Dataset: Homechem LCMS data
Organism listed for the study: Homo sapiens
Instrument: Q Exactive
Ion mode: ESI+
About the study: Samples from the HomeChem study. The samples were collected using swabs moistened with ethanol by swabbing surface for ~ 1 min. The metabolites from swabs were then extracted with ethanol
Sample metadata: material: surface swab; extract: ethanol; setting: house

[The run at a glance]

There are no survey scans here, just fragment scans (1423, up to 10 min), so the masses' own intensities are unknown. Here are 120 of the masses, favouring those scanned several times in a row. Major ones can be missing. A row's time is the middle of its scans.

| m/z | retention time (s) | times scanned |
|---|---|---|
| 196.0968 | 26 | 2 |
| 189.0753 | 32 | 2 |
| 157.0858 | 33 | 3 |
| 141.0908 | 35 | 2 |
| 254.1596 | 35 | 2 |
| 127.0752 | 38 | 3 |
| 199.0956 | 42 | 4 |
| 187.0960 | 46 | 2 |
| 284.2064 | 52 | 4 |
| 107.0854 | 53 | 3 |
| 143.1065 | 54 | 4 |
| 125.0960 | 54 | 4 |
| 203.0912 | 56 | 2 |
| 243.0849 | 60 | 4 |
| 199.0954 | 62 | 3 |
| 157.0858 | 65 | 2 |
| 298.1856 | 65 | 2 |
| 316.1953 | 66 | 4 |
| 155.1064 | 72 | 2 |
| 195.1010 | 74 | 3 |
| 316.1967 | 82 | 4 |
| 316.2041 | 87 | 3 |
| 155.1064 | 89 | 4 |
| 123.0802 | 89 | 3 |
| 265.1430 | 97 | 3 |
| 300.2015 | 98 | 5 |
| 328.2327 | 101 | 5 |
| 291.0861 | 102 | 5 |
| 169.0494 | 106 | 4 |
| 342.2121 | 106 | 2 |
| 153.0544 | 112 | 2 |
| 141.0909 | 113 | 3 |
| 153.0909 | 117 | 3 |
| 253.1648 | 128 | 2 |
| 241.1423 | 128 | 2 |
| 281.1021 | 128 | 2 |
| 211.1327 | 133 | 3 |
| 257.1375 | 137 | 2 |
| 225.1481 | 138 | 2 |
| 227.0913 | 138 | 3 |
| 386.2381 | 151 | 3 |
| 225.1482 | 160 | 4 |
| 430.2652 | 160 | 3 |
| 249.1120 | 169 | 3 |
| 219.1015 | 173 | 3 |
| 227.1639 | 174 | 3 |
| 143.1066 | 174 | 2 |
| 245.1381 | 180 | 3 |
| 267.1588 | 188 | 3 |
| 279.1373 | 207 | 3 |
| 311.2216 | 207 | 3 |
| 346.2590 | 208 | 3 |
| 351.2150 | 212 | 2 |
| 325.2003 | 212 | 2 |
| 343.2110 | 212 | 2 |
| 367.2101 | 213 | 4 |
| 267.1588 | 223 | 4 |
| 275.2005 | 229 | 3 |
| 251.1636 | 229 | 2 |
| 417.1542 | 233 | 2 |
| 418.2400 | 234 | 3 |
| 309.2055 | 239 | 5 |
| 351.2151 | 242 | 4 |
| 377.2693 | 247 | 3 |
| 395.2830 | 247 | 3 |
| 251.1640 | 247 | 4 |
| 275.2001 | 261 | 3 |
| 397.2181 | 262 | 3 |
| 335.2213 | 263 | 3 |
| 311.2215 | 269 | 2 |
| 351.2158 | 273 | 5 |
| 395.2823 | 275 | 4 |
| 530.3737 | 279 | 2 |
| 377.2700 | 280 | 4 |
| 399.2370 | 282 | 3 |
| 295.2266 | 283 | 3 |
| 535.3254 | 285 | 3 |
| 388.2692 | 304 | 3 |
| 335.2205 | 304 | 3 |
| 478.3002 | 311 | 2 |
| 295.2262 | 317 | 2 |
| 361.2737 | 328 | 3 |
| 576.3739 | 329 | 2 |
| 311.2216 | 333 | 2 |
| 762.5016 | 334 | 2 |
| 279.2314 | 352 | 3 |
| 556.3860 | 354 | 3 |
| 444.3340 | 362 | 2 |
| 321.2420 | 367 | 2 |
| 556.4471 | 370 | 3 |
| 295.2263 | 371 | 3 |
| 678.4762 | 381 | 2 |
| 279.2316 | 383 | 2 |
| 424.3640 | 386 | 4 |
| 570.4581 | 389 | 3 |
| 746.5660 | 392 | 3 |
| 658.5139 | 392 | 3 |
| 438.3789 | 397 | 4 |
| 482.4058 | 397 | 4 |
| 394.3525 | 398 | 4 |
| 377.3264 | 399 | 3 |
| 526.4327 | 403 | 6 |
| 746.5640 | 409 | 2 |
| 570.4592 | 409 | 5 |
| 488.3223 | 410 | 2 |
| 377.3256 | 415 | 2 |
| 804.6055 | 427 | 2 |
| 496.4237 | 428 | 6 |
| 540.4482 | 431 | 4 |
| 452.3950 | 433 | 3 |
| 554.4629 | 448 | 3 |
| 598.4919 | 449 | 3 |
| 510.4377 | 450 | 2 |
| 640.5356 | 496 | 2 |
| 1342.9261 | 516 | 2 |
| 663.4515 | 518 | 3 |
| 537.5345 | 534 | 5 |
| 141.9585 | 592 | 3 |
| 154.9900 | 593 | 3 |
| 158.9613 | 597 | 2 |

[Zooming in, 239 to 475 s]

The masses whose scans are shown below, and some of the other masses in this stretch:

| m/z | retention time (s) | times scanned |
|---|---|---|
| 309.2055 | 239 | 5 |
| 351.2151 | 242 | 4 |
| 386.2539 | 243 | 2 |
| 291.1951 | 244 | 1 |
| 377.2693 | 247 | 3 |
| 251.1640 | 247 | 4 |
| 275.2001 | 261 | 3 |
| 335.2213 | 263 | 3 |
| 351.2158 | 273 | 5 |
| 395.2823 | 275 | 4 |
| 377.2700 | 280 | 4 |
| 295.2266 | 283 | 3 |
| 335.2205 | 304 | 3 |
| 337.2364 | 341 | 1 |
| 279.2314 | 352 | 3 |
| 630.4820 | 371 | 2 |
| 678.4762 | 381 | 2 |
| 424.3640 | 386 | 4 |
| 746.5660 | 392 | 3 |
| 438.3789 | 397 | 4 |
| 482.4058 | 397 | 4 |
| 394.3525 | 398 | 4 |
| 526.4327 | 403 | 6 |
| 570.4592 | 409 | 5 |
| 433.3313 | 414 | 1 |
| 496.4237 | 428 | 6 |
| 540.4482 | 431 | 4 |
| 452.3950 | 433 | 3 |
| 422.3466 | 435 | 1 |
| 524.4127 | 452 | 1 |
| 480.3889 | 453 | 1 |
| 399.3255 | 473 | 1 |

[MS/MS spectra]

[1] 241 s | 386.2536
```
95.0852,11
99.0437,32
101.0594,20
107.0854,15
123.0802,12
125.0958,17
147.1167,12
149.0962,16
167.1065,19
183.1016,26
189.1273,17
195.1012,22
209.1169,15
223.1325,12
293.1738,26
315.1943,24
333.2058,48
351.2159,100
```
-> Ion formula probably C20H36NO6+. Confidence 0.85.
Annotated peaks: 95.0852 C7H11+; 99.0437 C5H7O2+; 101.0594 C5H9O2+; 107.0854 C8H11+; 123.0802 C8H11O+; 125.0958 C8H13O+; 147.1167 C11H15+; 149.0962 C10H13O+; 167.1065 C10H15O2+; 183.1016 C10H15O3+; 189.1273 C13H17O+; 195.1012 C11H15O3+; 209.1169 C12H17O3+; 223.1325 C13H19O3+; 293.1738 C17H25O4+; 315.1943 C20H27O3+; 333.2058 C20H29O4+ (loss of 2 H2O + NH3); 351.2159 C20H31O5+ (loss of H2O + NH3)

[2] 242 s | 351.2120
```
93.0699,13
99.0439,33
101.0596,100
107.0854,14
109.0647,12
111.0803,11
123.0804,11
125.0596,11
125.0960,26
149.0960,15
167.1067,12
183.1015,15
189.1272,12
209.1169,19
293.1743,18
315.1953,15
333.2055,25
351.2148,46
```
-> By mass alone: 167.1067 C10H15O2+, 149.0960 C10H13O+, 125.0960 C8H13O+, 125.0596 C7H9O2+, 123.0804 C8H11O+, 111.0803 C7H11O+, 109.0647 C7H9O+, 107.0854 C8H11+, 101.0596 C5H9O2+, 99.0439 C5H7O2+, 93.0699 C7H9+. Ranked ion formulas (unconfirmed): C15H31N2O7+, score 0.15. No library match.

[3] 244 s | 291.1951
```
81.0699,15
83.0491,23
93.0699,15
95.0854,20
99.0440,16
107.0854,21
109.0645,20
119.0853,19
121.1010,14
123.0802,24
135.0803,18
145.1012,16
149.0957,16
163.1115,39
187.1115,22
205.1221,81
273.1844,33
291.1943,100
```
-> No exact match. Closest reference: Normethandrone, CC1(O)CCC2C3CCC4=CC(=O)CCC4C3CCC21C ([M+H]+ 289.2162), shifted by +1.9793 (+O -CH2). So [M+H]+ of C18H26O3. The scaffold is a hypothesis.
Annotated peaks: 81.0699 C6H9+; 83.0491 C5H7O+; 93.0699 C7H9+; 95.0854 C7H11+; 107.0854 C8H11+; 109.0645 C7H9O+; 119.0853 C9H11+; 121.1010 C9H13+; 123.0802 C8H11O+; 135.0803 C9H11O+; 145.1012 C11H13+; 149.0957 C10H13O+; 163.1115 C11H15O+; 187.1115 C13H15O+; 273.1844 C18H25O2+ (loss of H2O); 291.1943 precursor

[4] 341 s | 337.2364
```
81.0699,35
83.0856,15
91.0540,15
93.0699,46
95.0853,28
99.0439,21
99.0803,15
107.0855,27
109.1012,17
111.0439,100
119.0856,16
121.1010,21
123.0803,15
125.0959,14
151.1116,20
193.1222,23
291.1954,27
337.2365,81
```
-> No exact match. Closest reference: FA 18:3 methyl ester ([M+H]+ 293.2475), shifted by +43.9898 (+CO2). So [M+H]+ of C20H32O4. The link is tentative.
Annotated peaks: 81.0699 C6H9+; 83.0856 C6H11+; 91.0540 C7H7+; 93.0699 C7H9+; 95.0853 C7H11+; 99.0439 C5H7O2+; 107.0855 C8H11+; 109.1012 C8H13+; 111.0439 C6H7O2+; 119.0856 C9H11+; 121.1010 C9H13+; 123.0803 C8H11O+; 125.0959 C8H13O+; 151.1116 C10H15O+; 193.1222 C12H17O2+; 337.2365 precursor

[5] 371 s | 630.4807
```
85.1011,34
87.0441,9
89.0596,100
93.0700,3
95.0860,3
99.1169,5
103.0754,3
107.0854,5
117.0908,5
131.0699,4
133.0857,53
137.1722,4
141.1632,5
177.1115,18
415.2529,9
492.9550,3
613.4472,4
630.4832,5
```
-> Ion formula probably C31H68NO11+. Confidence 0.78.
Annotated peaks: 85.1011 C6H13+; 87.0441 C4H7O2+; 89.0596 C4H9O2+; 99.1169 C7H15+; 107.0854 C8H11+; 117.0908 C6H13O2+; 133.0857 C6H13O3+; 141.1632 C10H21+; 177.1115 C8H17O4+; 415.2529 C18H39O10+; 630.4832 precursor

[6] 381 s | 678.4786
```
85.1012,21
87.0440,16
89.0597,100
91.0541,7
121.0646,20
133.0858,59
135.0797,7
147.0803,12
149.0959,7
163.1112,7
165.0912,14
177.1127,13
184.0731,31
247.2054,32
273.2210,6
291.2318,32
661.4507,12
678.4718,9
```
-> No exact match. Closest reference: Nonoxynol-9, CCCCCCCCCc1ccc(OCCOCCOCCOCCOCCOCCOCCOCCOCCO)cc1 ([M+NH4]+ 634.4525), shifted by +44.0262 (+C2H4O). So [M+NH4]+ of C35H64O11. The scaffold is a hypothesis.
Annotated peaks: 85.1012 C6H13+; 87.0440 C4H7O2+; 89.0597 C4H9O2+; 91.0541 C7H7+; 121.0646 C8H9O+; 133.0858 C6H13O3+; 135.0797 C9H11O+; 147.0803 C10H11O+; 149.0959 C10H13O+; 163.1112 C11H15O+; 165.0912 C10H13O2+; 177.1127 C8H17O4+; 247.2054 C17H27O+; 273.2210 C19H29O+; 291.2318 C19H31O2+; 661.4507 C35H65O11+ (loss of NH3); 678.4718 precursor

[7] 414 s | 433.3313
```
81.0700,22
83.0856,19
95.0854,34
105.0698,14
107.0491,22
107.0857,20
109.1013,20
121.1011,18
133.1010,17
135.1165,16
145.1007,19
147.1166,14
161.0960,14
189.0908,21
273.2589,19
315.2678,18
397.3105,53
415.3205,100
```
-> Composition C27H45O4+; not identified further. Confidence 1.00.
Annotated peaks: 81.0700 C6H9+; 83.0856 C6H11+; 95.0854 C7H11+; 105.0698 C8H9+; 107.0491 C7H7O+; 107.0857 C8H11+; 109.1013 C8H13+; 121.1011 C9H13+; 133.1010 C10H13+; 135.1165 C10H15+; 145.1007 C11H13+; 147.1166 C11H15+; 161.0960 C11H13O+; 189.0908 C12H13O2+; 315.2678 C22H35O+; 397.3105 C27H41O2+ (loss of 2 H2O); 415.3205 C27H43O3+ (loss of H2O)

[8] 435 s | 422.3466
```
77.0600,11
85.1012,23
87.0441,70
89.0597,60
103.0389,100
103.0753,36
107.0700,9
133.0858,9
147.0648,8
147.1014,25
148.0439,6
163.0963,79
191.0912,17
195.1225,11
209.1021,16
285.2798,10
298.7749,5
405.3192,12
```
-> Likely formula C22H44O6 ([M+NH4]+, ion C22H48NO6+). Confidence 0.98.
Annotated peaks: 77.0600 C3H9O2+; 85.1012 C6H13+; 87.0441 C4H7O2+; 103.0389 C4H7O3+; 103.0753 C5H11O2+; 107.0700 C4H11O3+; 147.0648 C6H11O4+; 147.1014 C7H15O3+; 163.0963 C7H15O4+; 191.0912 C8H15O5+; 195.1225 C8H19O5+; 209.1021 C8H17O6+; 405.3192 C22H45O6+ (loss of NH3)
Structure candidates for C22H44O6 [M+NH4]+, most likely first: 2-[2-[2-(2-tetradecoxyethoxy)ethoxy]ethoxy]acetic acid, CCCCCCCCCCCCCCOCCOCCOCCOCC(=O)O (18%); other (82%)

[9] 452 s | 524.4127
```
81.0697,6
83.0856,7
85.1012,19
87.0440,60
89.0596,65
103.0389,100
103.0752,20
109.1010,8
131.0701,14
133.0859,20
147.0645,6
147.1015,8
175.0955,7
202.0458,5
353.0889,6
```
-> Likely formula C27H54O8 ([M+NH4]+, ion C27H58NO8+). Confidence 0.98.
Annotated peaks: 81.0697 C6H9+; 83.0856 C6H11+; 85.1012 C6H13+; 87.0440 C4H7O2+; 103.0389 C4H7O3+; 103.0752 C5H11O2+; 109.1010 C8H13+; 131.0701 C6H11O3+; 147.0645 C6H11O4+; 147.1015 C7H15O3+; 175.0955 C8H15O4+

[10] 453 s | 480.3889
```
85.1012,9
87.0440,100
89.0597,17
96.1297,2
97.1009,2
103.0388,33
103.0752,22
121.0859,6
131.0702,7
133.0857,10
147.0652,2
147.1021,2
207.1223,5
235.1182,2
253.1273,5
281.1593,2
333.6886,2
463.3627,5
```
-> Likely formula C25H50O7 ([M+NH4]+, ion C25H54NO7+). Confidence 0.92.
Annotated peaks: 85.1012 C6H13+; 87.0440 C4H7O2+; 103.0388 C4H7O3+; 103.0752 C5H11O2+; 121.0859 C5H13O3+; 131.0702 C6H11O3+; 207.1223 C9H19O5+; 253.1273 C10H21O7+; 463.3627 C25H51O7+ (loss of NH3)
Structure candidates for C25H50O7 [M+NH4]+, most likely first: CCCCCCCCCCCCCCCOCCOCCOCCOCCOCC(=O)O (8%); CCCCCCCCCCCCCCCOC(=O)COCCOCCOCCOCCO (in silico) (3%); CCCCCCCCCCCCCOCCOCCOCCOCCOCCC(=O)OC (3%); CCCCCCCCCCCCCOCCOCCOCCOCCOCCOC(C)=O (3%); other (83%)

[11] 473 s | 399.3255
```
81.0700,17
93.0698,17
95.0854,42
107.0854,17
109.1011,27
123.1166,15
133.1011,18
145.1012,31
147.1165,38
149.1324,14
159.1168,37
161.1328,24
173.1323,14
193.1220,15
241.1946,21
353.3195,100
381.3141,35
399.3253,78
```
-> Composition C27H43O2+; not identified further. Confidence 1.00.
Annotated peaks: 81.0700 C6H9+; 93.0698 C7H9+; 95.0854 C7H11+; 107.0854 C8H11+; 109.1011 C8H13+; 123.1166 C9H15+; 133.1011 C10H13+; 145.1012 C11H13+; 147.1165 C11H15+; 149.1324 C11H17+; 159.1168 C12H15+; 161.1328 C12H17+; 173.1323 C13H17+; 193.1220 C12H17O2+; 241.1946 C18H25+; 353.3195 C26H41+ (loss of CH2O2); 381.3141 C27H41O+ (loss of H2O); 399.3253 precursor

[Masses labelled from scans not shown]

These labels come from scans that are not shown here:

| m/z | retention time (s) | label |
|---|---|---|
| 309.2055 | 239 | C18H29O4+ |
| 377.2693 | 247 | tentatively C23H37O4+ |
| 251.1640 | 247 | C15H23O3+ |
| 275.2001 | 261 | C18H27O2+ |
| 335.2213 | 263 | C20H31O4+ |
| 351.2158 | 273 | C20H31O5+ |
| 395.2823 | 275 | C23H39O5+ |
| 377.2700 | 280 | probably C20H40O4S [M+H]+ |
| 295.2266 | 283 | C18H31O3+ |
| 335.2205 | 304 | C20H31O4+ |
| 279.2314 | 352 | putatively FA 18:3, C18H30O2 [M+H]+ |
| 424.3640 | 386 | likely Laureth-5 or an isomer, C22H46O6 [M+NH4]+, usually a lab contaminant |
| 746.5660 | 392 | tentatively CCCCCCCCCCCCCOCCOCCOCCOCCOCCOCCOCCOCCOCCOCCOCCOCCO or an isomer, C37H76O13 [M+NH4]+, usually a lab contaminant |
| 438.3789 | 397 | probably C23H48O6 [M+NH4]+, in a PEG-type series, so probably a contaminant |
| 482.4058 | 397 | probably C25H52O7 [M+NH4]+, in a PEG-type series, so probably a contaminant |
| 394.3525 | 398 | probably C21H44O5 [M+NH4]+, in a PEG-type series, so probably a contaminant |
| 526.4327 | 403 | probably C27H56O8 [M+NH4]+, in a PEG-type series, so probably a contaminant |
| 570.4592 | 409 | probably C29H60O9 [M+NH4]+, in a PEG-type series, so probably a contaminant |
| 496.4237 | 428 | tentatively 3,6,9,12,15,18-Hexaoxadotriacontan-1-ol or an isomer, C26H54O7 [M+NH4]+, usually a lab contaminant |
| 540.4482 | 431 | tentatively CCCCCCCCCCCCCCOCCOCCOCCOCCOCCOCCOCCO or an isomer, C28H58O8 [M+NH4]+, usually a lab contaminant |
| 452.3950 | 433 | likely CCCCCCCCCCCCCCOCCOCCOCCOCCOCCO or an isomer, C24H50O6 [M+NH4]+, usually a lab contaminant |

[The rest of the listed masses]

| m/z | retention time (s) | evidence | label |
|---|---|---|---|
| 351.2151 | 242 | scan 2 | not assigned |
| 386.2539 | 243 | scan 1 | tentatively C20H36NO6+ |
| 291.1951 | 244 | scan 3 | probably C18H26O3 [M+H]+ |
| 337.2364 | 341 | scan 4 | probably C20H32O4 [M+H]+ |
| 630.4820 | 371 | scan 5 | tentatively C31H68NO11+, in a PEG-type series, so probably a contaminant |
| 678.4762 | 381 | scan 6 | probably C35H64O11 [M+NH4]+ |
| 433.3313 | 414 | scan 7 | C27H45O4+ |
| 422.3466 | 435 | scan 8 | probably C22H44O6 [M+NH4]+ |
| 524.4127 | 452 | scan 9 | probably C27H54O8 [M+NH4]+ |
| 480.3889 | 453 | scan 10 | probably C25H50O7 [M+NH4]+ |
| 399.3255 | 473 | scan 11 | C27H43O2+ |